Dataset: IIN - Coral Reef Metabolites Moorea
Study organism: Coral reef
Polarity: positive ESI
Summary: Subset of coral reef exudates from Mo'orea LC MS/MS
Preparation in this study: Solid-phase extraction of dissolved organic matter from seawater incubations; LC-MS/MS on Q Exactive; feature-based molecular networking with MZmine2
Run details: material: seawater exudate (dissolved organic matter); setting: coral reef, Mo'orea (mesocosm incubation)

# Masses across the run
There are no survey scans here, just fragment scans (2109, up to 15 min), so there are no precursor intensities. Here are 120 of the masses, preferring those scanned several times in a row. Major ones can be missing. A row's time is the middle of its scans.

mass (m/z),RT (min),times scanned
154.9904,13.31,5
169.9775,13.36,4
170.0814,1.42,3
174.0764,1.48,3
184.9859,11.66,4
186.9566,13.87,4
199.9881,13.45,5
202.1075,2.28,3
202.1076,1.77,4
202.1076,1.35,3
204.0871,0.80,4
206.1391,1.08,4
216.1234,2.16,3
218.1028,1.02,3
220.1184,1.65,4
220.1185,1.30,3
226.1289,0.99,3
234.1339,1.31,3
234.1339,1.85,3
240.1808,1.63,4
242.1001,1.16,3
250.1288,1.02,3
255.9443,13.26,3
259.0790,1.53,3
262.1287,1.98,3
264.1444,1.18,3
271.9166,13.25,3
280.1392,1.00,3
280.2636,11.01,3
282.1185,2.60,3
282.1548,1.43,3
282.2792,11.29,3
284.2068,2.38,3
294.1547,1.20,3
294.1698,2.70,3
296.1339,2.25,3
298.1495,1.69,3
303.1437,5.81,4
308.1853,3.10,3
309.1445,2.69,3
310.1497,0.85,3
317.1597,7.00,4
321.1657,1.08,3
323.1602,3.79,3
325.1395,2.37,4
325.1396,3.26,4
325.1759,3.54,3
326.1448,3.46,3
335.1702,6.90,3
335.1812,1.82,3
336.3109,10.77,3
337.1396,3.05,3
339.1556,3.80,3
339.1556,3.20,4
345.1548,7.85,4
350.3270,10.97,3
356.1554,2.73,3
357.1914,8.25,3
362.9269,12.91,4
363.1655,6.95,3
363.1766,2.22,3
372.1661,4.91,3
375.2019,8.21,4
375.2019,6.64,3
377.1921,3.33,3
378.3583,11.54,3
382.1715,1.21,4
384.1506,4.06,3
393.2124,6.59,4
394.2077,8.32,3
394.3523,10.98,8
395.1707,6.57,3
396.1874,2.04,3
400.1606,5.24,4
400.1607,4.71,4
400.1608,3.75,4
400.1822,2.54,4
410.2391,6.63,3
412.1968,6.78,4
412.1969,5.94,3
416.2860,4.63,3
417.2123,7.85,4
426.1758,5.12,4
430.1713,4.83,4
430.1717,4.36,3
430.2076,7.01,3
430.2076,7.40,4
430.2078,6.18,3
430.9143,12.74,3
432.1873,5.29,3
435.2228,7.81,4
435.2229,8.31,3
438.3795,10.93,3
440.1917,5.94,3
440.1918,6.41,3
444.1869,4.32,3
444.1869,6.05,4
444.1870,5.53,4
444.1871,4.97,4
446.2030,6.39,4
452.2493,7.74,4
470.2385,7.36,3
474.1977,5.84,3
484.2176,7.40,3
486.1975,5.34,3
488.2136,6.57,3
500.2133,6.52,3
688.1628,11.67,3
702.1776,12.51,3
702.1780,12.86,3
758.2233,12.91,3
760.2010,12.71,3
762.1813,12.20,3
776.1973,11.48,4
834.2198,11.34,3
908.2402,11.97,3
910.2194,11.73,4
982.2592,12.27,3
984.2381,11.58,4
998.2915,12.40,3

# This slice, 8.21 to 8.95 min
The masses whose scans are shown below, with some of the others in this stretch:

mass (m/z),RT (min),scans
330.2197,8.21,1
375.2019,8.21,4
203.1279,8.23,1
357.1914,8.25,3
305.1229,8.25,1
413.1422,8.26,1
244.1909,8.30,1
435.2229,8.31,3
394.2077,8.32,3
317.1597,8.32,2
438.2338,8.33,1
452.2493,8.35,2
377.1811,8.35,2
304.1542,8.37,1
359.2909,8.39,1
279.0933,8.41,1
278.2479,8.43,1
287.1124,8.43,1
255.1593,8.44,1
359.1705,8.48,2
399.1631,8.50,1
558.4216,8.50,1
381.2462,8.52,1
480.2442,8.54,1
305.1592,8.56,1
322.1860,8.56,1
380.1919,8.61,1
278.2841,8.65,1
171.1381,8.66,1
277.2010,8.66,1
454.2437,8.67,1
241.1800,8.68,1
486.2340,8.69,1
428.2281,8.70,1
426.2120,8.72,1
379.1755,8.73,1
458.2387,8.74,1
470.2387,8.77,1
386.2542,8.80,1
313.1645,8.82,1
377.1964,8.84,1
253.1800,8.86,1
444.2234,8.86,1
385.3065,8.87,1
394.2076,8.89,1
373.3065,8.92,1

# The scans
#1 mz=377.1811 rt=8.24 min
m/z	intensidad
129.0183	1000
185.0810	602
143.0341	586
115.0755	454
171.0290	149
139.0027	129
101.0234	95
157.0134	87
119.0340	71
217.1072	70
Tentatively CCCCOC(=O)CC(O)(CC(=O)OCCCC)C(=O)OCC(=O)OC or a related isomer (C17H28O9, [M+H]+). Estimated probability 0.52. Class: Carboxylic acids and derivatives.
Peak formulas, by exact mass:
  m/z 217.1072 C10H17O5+
  m/z 185.0810 C9H13O4+
  m/z 171.0290 C7H7O5+
  m/z 157.0134 C6H5O5+
  m/z 143.0341 C6H7O4+
  m/z 129.0183 C5H5O4+
  m/z 119.0340 C4H7O4+
  m/z 115.0755 C6H11O2+
  m/z 101.0234 C4H5O3+

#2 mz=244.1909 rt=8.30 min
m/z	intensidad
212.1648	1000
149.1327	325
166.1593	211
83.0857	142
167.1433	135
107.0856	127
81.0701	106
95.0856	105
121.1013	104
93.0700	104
Ion C13H26NO3+, likely [M+H]+ of C13H25NO3; structure open. Estimated probability 0.98. Class: Fatty Acyls.
Peak formulas, by exact mass:
  m/z 212.1648 C12H22NO2+ loss of CH4O
  m/z 167.1433 C11H19O+ loss of C2H7NO2
  m/z 166.1593 C11H20N+ loss of C2H6O3
  m/z 149.1327 C11H17+
  m/z 121.1013 C9H13+
  m/z 107.0856 C8H11+
  m/z 95.0856 C7H11+
  m/z 93.0700 C7H9+
  m/z 83.0857 C6H11+
  m/z 81.0701 C6H9+

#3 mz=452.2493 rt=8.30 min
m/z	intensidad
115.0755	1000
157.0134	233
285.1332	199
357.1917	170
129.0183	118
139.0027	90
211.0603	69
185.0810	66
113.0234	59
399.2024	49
Ion C20H38NO10+, likely [M+NH4]+ of C20H34O10; structure open. Estimated probability 0.97. Class: Carboxylic acids and derivatives.
Peak formulas, by exact mass:
  m/z 399.2024 C20H31O8+ loss of 2 H2O + NH3
  m/z 357.1917 C18H29O7+
  m/z 211.0603 C10H11O5+
  m/z 185.0810 C9H13O4+
  m/z 157.0134 C6H5O5+
  m/z 129.0183 C5H5O4+
  m/z 115.0755 C6H11O2+
  m/z 113.0234 C5H5O3+

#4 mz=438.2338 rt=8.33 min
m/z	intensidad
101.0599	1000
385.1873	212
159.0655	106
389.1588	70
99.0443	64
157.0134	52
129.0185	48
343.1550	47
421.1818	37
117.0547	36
Tentative composition C19H36NO10+. Estimated probability 0.56.
Peak formulas, by exact mass:
  m/z 385.1873 C19H29O8+ loss of 2 H2O + NH3
  m/z 159.0655 C7H11O4+
  m/z 157.0134 C6H5O5+
  m/z 129.0185 C5H5O4+
  m/z 101.0599 C5H9O2+
  m/z 99.0443 C5H7O2+

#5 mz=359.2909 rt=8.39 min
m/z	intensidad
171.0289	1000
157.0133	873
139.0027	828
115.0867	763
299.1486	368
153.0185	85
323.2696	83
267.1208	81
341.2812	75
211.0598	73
Ion C19H39N2O4+, likely [M+H]+ of C19H38N2O4; structure open. Much of the strong signal is not assigned to this ion.

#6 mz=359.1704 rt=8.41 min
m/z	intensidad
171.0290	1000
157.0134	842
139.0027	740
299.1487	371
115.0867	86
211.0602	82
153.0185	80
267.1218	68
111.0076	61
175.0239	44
Ion C17H27O8+, likely [M+H]+ of C17H26O8; structure open. Estimated probability 0.77.
Peak formulas, by exact mass:
  m/z 299.1487 C15H23O6+ loss of C2H4O2
  m/z 211.0602 C10H11O5+
  m/z 175.0239 C6H7O6+
  m/z 171.0290 C7H7O5+
  m/z 157.0134 C6H5O5+
  m/z 153.0185 C7H5O4+
  m/z 111.0076 C5H3O3+

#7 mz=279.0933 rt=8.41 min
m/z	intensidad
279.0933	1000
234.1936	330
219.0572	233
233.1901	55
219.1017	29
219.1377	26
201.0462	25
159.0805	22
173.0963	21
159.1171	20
Composition C18H16OP+; not identified further.

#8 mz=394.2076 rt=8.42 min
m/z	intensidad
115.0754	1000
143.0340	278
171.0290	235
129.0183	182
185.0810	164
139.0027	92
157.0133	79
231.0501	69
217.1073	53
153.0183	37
Elutes with scan 1, and the two masses fit one molecule, C17H28O9, as [M+H]+ there and [M+NH4]+ here. So this ion is probably C17H32NO9+.
Peak formulas, by exact mass:
  m/z 217.1073 C10H17O5+
  m/z 185.0810 C9H13O4+
  m/z 171.0290 C7H7O5+
  m/z 157.0133 C6H5O5+
  m/z 143.0340 C6H7O4+
  m/z 129.0183 C5H5O4+
  m/z 115.0754 C6H11O2+

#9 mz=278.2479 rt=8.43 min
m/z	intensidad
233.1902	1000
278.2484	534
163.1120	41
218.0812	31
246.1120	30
Composition C18H32NO+; not identified further. Estimated probability 1.00. Class: Benzene and substituted derivatives.
Peak formulas, by exact mass:
  m/z 278.2484 C18H32NO+ precursor
  m/z 233.1902 C16H25O+ loss of C2H7N
  m/z 163.1120 C11H15O+

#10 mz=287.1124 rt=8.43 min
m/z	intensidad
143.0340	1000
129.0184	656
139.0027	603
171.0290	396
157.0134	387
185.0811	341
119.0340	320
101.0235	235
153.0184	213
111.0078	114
Composition C13H19O7+; not identified further. Estimated probability 0.97. Class: Carboxylic acids and derivatives.
Peak formulas, by exact mass:
  m/z 185.0811 C9H13O4+
  m/z 171.0290 C7H7O5+
  m/z 157.0134 C6H5O5+
  m/z 153.0184 C7H5O4+
  m/z 143.0340 C6H7O4+
  m/z 129.0184 C5H5O4+
  m/z 119.0340 C4H7O4+
  m/z 111.0078 C5H3O3+
  m/z 101.0235 C4H5O3+

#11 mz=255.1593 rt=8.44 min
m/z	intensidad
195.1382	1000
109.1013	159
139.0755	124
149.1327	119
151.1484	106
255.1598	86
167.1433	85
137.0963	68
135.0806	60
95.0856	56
Composition C14H23O4+; not identified further. Estimated probability 0.99.
Peak formulas, by exact mass:
  m/z 255.1598 C14H23O4+ precursor
  m/z 195.1382 C12H19O2+ loss of C2H4O2
  m/z 167.1433 C11H19O+ loss of C3H4O3
  m/z 151.1484 C11H19+
  m/z 149.1327 C11H17+
  m/z 139.0755 C8H11O2+
  m/z 137.0963 C9H13O+
  m/z 135.0806 C9H11O+
  m/z 109.1013 C8H13+
  m/z 95.0856 C7H11+

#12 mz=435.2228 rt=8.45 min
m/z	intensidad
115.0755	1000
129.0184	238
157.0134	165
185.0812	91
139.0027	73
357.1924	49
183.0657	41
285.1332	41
Comes out with scan 3, and together they fit one molecule, C20H34O10, as [M+NH4]+ there and [M+H]+ here. That would make the ion C20H35O10+.
Peak formulas, by exact mass:
  m/z 357.1924 C18H29O7+ loss of C2H6O3
  m/z 285.1332 C14H21O6+
  m/z 185.0812 C9H13O4+
  m/z 183.0657 C9H11O4+
  m/z 157.0134 C6H5O5+
  m/z 129.0184 C5H5O4+
  m/z 115.0755 C6H11O2+

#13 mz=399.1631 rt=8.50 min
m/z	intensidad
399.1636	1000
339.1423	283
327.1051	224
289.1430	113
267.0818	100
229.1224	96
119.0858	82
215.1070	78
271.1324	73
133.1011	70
Tentatively CCCCOC(=O)CC(O)(CC(=O)OCCCC)C(=O)OCC(=O)OC or a related isomer (C17H28O9, [M+Na]+). Estimated probability 0.51. Class: Carboxylic acids and derivatives. Another ion of the same compound would help confirm this.
Peak formulas, by exact mass:
  m/z 399.1636 C17H28NaO9+ precursor
  m/z 339.1423 C15H24NaO7+ loss of C2H4O2
  m/z 327.1051 C13H20NaO8+ loss of C4H8O
  m/z 229.1224 C15H17O2+
  m/z 215.1070 C14H15O2+
  m/z 133.1011 C10H13+
  m/z 119.0858 C9H11+

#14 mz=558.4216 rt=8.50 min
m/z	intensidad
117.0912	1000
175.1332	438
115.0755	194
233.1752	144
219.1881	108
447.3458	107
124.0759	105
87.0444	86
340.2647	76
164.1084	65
[M+NH4]+ of C27H56O10; best candidate, uncertain: PPG (9), CC(O)COC(C)COC(C)COC(C)COC(C)COC(C)COC(C)COC(C)COC(C)CO. Estimated probability 0.63. Class: Organooxygen compounds.
Peak formulas, by exact mass:
  m/z 233.1752 C12H25O4+
  m/z 175.1332 C9H19O3+
  m/z 117.0912 C6H13O2+
  m/z 115.0755 C6H11O2+
  m/z 87.0444 C4H7O2+
Possible structures for C27H56O10 [M+NH4]+ (probability):
  PPG (9), CC(O)COC(C)COC(C)COC(C)COC(C)COC(C)COC(C)COC(C)COC(C)CO, p=0.63
  something else, p=0.37

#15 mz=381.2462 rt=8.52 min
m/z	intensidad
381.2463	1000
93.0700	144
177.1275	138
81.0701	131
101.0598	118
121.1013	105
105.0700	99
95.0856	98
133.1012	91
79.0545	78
Candidate ion formulas, none certain: C22H37O3S+ 0.54. Under C22H37O3S+: fragment formulas: 177.1275 C12H17O+, 133.1012 C10H13+, 121.1013 C9H13+, 105.0700 C8H9+, 101.0598 C5H9O2+, 95.0856 C7H11+, 93.0700 C7H9+, 81.0701 C6H9+, 79.0545 C6H7+.

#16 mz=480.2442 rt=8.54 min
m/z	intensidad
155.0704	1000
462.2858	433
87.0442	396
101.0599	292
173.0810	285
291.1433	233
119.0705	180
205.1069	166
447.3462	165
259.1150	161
Ion C21H38NO11+, likely [M+NH4]+ of C21H34O11; structure open. Estimated probability 0.85.
Peak formulas, by exact mass:
  m/z 291.1433 C13H23O7+
  m/z 205.1069 C9H17O5+
  m/z 173.0810 C8H13O4+
  m/z 155.0704 C8H11O3+
  m/z 119.0705 C5H11O3+
  m/z 101.0599 C5H9O2+
  m/z 87.0442 C4H7O2+

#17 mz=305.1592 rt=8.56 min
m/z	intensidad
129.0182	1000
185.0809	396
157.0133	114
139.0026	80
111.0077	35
Tentatively 5-butoxy-3-butoxycarbonyl-3-hydroxy-5-oxopentanoic acid, CCCCOC(=O)CC(O)(CC(=O)O)C(=O)OCCCC or a related isomer (C14H24O7, [M+H]+). Estimated probability 0.52. Class: Carboxylic acids and derivatives.
Peak formulas, by exact mass:
  m/z 185.0809 C9H13O4+
  m/z 157.0133 C6H5O5+
  m/z 129.0182 C5H5O4+
Possible structures for C14H24O7 [M+H]+ (probability):
  5-butoxy-3-butoxycarbonyl-3-hydroxy-5-oxopentanoic acid, CCCCOC(=O)CC(O)(CC(=O)O)C(=O)OCCCC, p=0.19
  1,3-Dibutyl citrate, CCCCOC(=O)CC(O)(CC(=O)OCCCC)C(=O)O, p=0.19
  CCCCOC(=O)CC(O)(CC(=O)OCC)C(=O)OCC, p=0.03
  something else, p=0.59

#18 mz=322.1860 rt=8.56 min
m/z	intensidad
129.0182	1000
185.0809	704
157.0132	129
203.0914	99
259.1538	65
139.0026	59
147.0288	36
Comes out with scan 17, and together they fit one molecule, C14H24O7, as [M+H]+ there and [M+NH4]+ here. From this scan alone: Tentatively 1,3-Dibutyl citrate, CCCCOC(=O)CC(O)(CC(=O)OCCCC)C(=O)O or a related isomer (C14H24O7, [M+NH4]+). Estimated probability 0.51. Class: Carboxylic acids and derivatives.
Peak formulas, by exact mass:
  m/z 259.1538 C13H23O5+ loss of CH5NO2
  m/z 203.0914 C9H15O5+
  m/z 157.0132 C6H5O5+
  m/z 129.0182 C5H5O4+
Possible structures for C14H24O7 [M+NH4]+ (probability):
  1,3-Dibutyl citrate, CCCCOC(=O)CC(O)(CC(=O)OCCCC)C(=O)O, p=0.28
  5-butoxy-3-butoxycarbonyl-3-hydroxy-5-oxopentanoic acid, CCCCOC(=O)CC(O)(CC(=O)O)C(=O)OCCCC, p=0.09
  something else, p=0.63

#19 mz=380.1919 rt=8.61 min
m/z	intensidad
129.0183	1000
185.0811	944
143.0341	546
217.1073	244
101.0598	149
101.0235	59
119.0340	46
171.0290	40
Ion C16H30NO9+, likely [M+NH4]+ of C16H26O9; structure open. Estimated probability 1.00. Class: Carboxylic acids and derivatives.
Peak formulas, by exact mass:
  m/z 217.1073 C10H17O5+
  m/z 185.0811 C9H13O4+
  m/z 143.0341 C6H7O4+
  m/z 129.0183 C5H5O4+
  m/z 119.0340 C4H7O4+
  m/z 101.0598 C5H9O2+
  m/z 101.0235 C4H5O3+

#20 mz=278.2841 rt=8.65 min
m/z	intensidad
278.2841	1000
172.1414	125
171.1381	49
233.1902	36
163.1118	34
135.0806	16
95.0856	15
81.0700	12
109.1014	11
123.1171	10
Small ions: 123.1171 C9H15+, 109.1014 C8H13+, 95.0856 C7H11+, 81.0700 C6H9+.

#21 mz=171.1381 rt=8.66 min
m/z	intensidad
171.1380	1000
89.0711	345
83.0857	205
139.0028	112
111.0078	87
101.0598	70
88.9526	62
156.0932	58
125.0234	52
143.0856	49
Ion C10H19O2+, likely [M+H]+ of C10H18O2; structure open.

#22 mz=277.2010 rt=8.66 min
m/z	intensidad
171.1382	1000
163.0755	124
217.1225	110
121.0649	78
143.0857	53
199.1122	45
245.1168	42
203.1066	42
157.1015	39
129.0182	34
Ion C14H29O5+, likely [M+H]+ of C14H28O5; structure open. Estimated probability 0.97.
Peak formulas, by exact mass:
  m/z 171.1382 C10H19O2+
  m/z 143.0857 C11H11+
  m/z 121.0649 C8H9O+
Possible structures for C14H28O5 [M+H]+ (probability):
  2-[2-(2-hydroxyethoxy)ethoxy]ethyl octanoate, CCCCCCCC(=O)OCCOCCOCCO, p=0.17
  something else, p=0.83

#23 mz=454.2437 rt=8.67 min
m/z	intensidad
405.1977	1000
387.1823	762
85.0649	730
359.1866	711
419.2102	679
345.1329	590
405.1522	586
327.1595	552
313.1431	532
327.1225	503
Ion C23H36NO8+, likely [M+NH4]+ of C23H32O8; structure open.

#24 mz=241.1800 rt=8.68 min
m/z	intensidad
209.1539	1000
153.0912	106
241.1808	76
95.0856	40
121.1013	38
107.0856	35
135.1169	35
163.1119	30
Composition C14H25O3+; not identified further. Estimated probability 1.00.
Peak formulas, by exact mass:
  m/z 241.1808 C14H25O3+ precursor
  m/z 209.1539 C13H21O2+ loss of CH4O
  m/z 153.0912 C9H13O2+ loss of C5H12O
  m/z 95.0856 C7H11+

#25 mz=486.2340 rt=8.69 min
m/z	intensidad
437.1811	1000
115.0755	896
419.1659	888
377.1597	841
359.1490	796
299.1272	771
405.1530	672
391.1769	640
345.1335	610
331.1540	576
Ion C23H36NO10+, likely [M+NH4]+ of C23H32O10; structure open. Estimated probability 0.90.
Peak formulas, by exact mass:
  m/z 437.1811 C22H29O9+
  m/z 391.1769 C21H27O7+
  m/z 377.1597 C20H25O7+
  m/z 359.1490 C20H23O6+
  m/z 115.0755 C6H11O2+

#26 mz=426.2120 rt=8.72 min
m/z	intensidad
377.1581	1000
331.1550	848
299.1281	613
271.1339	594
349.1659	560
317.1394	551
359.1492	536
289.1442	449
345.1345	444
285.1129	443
Ion C21H32NO8+, likely [M+NH4]+ of C21H28O8; structure open. Estimated probability 0.98.
Peak formulas, by exact mass:
  m/z 359.1492 C20H23O6+
  m/z 349.1659 C19H25O6+ loss of C2H7NO2
  m/z 345.1345 C19H21O6+
  m/z 331.1550 C19H23O5+
  m/z 317.1394 C18H21O5+
  m/z 299.1281 C18H19O4+
  m/z 289.1442 C17H21O4+

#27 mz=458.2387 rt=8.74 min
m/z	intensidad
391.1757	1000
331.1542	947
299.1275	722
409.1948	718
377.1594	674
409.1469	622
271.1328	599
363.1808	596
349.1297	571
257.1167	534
Likely calcium adduct ion: CaC17H39N4O6Na+. Estimated probability 0.77.

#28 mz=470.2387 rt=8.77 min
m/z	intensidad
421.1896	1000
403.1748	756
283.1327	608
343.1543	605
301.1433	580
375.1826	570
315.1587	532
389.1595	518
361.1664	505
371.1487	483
Ion C23H36NO9+, likely [M+NH4]+ of C23H32O9; structure open.

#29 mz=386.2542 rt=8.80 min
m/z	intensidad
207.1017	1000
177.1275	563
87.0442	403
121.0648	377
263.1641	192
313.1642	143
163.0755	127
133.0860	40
Likely Cc1cc(CCC(=O)OCCOCCOCCO)cc(C(C)(C)C)c1O (C20H32O6, [M+NH4]+). Estimated probability 0.80. Class: Benzene and substituted derivatives.
Peak formulas, by exact mass:
  m/z 313.1642 C16H25O6+ loss of C4H11N
  m/z 207.1017 C12H15O3+
  m/z 177.1275 C12H17O+
  m/z 163.0755 C10H11O2+
  m/z 121.0648 C8H9O+
  m/z 87.0442 C4H7O2+
Possible structures for C20H32O6 [M+NH4]+ (probability):
  Cc1cc(CCC(=O)OCCOCCOCCO)cc(C(C)(C)C)c1O, p=0.80
  something else, p=0.20

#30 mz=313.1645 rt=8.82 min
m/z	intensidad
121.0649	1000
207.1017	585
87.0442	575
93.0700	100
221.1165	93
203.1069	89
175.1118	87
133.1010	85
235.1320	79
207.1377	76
Ion C16H25O6+, likely [M+H]+ of C16H24O6; structure open. A better scan would help confirm this. Estimated probability 0.84.
Peak formulas, by exact mass:
  m/z 221.1165 C13H17O3+ loss of C3H8O3
  m/z 207.1377 C13H19O2+
  m/z 207.1017 C12H15O3+
  m/z 203.1069 C13H15O2+
  m/z 175.1118 C12H15O+
  m/z 133.1010 C10H13+
  m/z 121.0649 C8H9O+
  m/z 93.0700 C7H9+
  m/z 87.0442 C4H7O2+
Possible structures for C16H24O6 [M+H]+ (probability):
  COc1ccc(CCC(=O)OCCOCCOCCO)cc1 (in silico), p=0.11
  something else, p=0.89

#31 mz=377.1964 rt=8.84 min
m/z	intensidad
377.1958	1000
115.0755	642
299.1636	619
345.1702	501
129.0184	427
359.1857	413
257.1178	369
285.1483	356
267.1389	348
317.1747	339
Composition C21H29O6+; not identified further. Estimated probability 0.99.
Peak formulas, by exact mass:
  m/z 377.1958 C21H29O6+ precursor
  m/z 359.1857 C21H27O5+ loss of H2O
  m/z 345.1702 C20H25O5+ loss of CH4O
  m/z 317.1747 C19H25O4+ loss of C2H4O2
  m/z 299.1636 C19H23O3+ loss of C2H6O3
  m/z 285.1483 C18H21O3+ loss of C3H8O3
  m/z 267.1389 C18H19O2+
  m/z 257.1178 C16H17O3+
  m/z 129.0184 C5H5O4+
  m/z 115.0755 C6H11O2+

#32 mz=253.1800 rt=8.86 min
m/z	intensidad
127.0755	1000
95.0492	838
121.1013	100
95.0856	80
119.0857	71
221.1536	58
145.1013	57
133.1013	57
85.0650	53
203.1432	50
Composition C15H25O3+; not identified further. Estimated probability 1.00.
Peak formulas, by exact mass:
  m/z 221.1536 C14H21O2+ loss of CH4O
  m/z 203.1432 C14H19O+
  m/z 133.1013 C10H13+
  m/z 127.0755 C7H11O2+
  m/z 121.1013 C9H13+
  m/z 119.0857 C9H11+
  m/z 95.0856 C7H11+
  m/z 95.0492 C6H7O+
  m/z 85.0650 C5H9O+

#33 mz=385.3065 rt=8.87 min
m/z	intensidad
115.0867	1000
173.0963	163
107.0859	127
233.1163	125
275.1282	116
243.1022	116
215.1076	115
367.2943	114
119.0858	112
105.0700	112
Tentative composition C21H41N2O4+. Estimated probability 0.77.
Peak formulas, by exact mass:
  m/z 173.0963 C12H13O+
  m/z 119.0858 C9H11+
  m/z 115.0867 C5H11N2O+
  m/z 107.0859 C8H11+
  m/z 105.0700 C8H9+

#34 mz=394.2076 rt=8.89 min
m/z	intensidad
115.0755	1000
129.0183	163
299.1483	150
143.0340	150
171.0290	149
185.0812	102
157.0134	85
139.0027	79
Ion C17H32NO9+, likely [M+NH4]+ of C17H28O9; structure open. Estimated probability 0.95. Class: Carboxylic acids and derivatives.
Peak formulas, by exact mass:
  m/z 299.1483 C15H23O6+
  m/z 185.0812 C9H13O4+
  m/z 171.0290 C7H7O5+
  m/z 157.0134 C6H5O5+
  m/z 143.0340 C6H7O4+
  m/z 129.0183 C5H5O4+
  m/z 115.0755 C6H11O2+

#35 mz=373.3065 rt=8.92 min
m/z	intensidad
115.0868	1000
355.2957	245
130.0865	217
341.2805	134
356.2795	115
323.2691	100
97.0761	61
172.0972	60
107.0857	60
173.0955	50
Ion C20H41N2O4+, likely [M+H]+ of C20H40N2O4; structure open. Estimated probability 0.97. Class: Carboxylic acids and derivatives.
Peak formulas, by exact mass:
  m/z 356.2795 C20H38NO4+ loss of NH3
  m/z 355.2957 C20H39N2O3+ loss of H2O
  m/z 341.2805 C19H37N2O3+ loss of CH4O
  m/z 323.2691 C19H35N2O2+
  m/z 173.0955 C12H13O+
  m/z 172.0972 C8H14NO3+
  m/z 130.0865 C6H12NO2+
  m/z 115.0868 C5H11N2O+
  m/z 107.0857 C8H11+
  m/z 97.0761 C5H9N2+
Possible structures for C20H40N2O4 [M+H]+ (probability):
  CCCCCCCCCCCCC(O)CC(=O)NC(CCCN)C(=O)O (in silico), p=0.06
  something else, p=0.94

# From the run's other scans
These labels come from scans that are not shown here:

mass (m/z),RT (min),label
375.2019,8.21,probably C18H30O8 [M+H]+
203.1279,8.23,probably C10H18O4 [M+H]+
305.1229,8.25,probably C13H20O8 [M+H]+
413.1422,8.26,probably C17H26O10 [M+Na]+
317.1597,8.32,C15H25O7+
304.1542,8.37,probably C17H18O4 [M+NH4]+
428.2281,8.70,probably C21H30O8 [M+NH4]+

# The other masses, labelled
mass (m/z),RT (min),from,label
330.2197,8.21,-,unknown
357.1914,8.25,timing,probably [M+H-H2O]+ of the molecule that gives 375.2019 (C18H30O8)
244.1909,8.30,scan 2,probably C13H25NO3 [M+H]+
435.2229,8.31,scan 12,probably C20H34O10 [M+H]+
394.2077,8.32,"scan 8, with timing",probably [M+NH4]+ of the molecule that gives 377.1811 (tentatively CCCCOC(=O)CC(O)(CC(=O)OCCCC)C(=O)OCC(=O)OC or an isomer)
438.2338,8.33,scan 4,tentatively C19H36NO10+
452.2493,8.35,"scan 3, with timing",probably [M+NH4]+ of the molecule that gives 435.2229 (C20H34O10)
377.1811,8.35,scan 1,"tentatively CCCCOC(=O)CC(O)(CC(=O)OCCCC)C(=O)OCC(=O)OC or an isomer, C17H28O9 [M+H]+"
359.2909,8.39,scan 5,probably C19H38N2O4 [M+H]+ (the spectrum may be mixed)
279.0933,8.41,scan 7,probably C18H16OP+
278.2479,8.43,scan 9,C18H32NO+
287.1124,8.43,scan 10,C13H19O7+
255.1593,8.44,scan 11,C14H23O4+
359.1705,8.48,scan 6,probably C17H26O8 [M+H]+
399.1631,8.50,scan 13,"tentatively CCCCOC(=O)CC(O)(CC(=O)OCCCC)C(=O)OCC(=O)OC or an isomer, C17H28O9 [M+Na]+"
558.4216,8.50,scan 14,"tentatively PPG (9), C27H56O10 [M+NH4]+, usually a lab contaminant"
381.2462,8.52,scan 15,unknown
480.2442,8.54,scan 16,probably C21H34O11 [M+NH4]+
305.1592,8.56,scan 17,"tentatively 5-butoxy-3-butoxycarbonyl-3-hydroxy-5-oxopentanoic acid or an isomer, C14H24O7 [M+H]+"
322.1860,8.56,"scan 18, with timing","tentatively 1,3-Dibutyl citrate or an isomer, C14H24O7 [M+NH4]+, usually a lab contaminant, though it may just be [M+NH4]+ of the molecule that gives 305.1592 (C14H24O7)"
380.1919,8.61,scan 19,probably C16H26O9 [M+NH4]+
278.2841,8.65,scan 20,unknown
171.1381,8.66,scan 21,probably C10H18O2 [M+H]+
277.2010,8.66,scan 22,probably C14H28O5 [M+H]+
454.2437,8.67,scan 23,probably C23H32O8 [M+NH4]+
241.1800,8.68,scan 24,C14H25O3+
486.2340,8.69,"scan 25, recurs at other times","probably C23H32O10 [M+NH4]+ (perhaps background, or a peak's tail)"
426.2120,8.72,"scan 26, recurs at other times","probably C21H28O8 [M+NH4]+ (perhaps background, or a peak's tail)"
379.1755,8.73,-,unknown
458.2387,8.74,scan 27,probably a calcium adduct ion
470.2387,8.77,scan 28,probably C23H32O9 [M+NH4]+
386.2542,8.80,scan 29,"likely Cc1cc(CCC(=O)OCCOCCOCCO)cc(C(C)(C)C)c1O, C20H32O6 [M+NH4]+, usually a lab contaminant"
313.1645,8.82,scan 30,probably C16H24O6 [M+H]+
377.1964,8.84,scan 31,C21H29O6+
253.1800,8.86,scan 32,C15H25O3+
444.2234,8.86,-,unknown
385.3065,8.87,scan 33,tentatively C21H41N2O4+
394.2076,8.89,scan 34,probably C17H28O9 [M+NH4]+
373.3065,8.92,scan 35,probably C20H40N2O4 [M+H]+

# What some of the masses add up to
- At 8.21 min, 2 masses probably come from one molecule, C18H30O8: 375.2019 [M+H]+ and 357.1914 [M+H-H2O]+.
- At 8.31 min, 2 masses probably come from one molecule, C20H34O10: 435.2229 [M+H]+ and 452.2493 [M+NH4]+.
- At 8.35 min, 2 masses probably come from one molecule, tentatively CCCCOC(=O)CC(O)(CC(=O)OCCCC)C(=O)OCC(=O)OC or an isomer (C17H28O9): 377.1811 [M+H]+ and 394.2077 [M+NH4]+.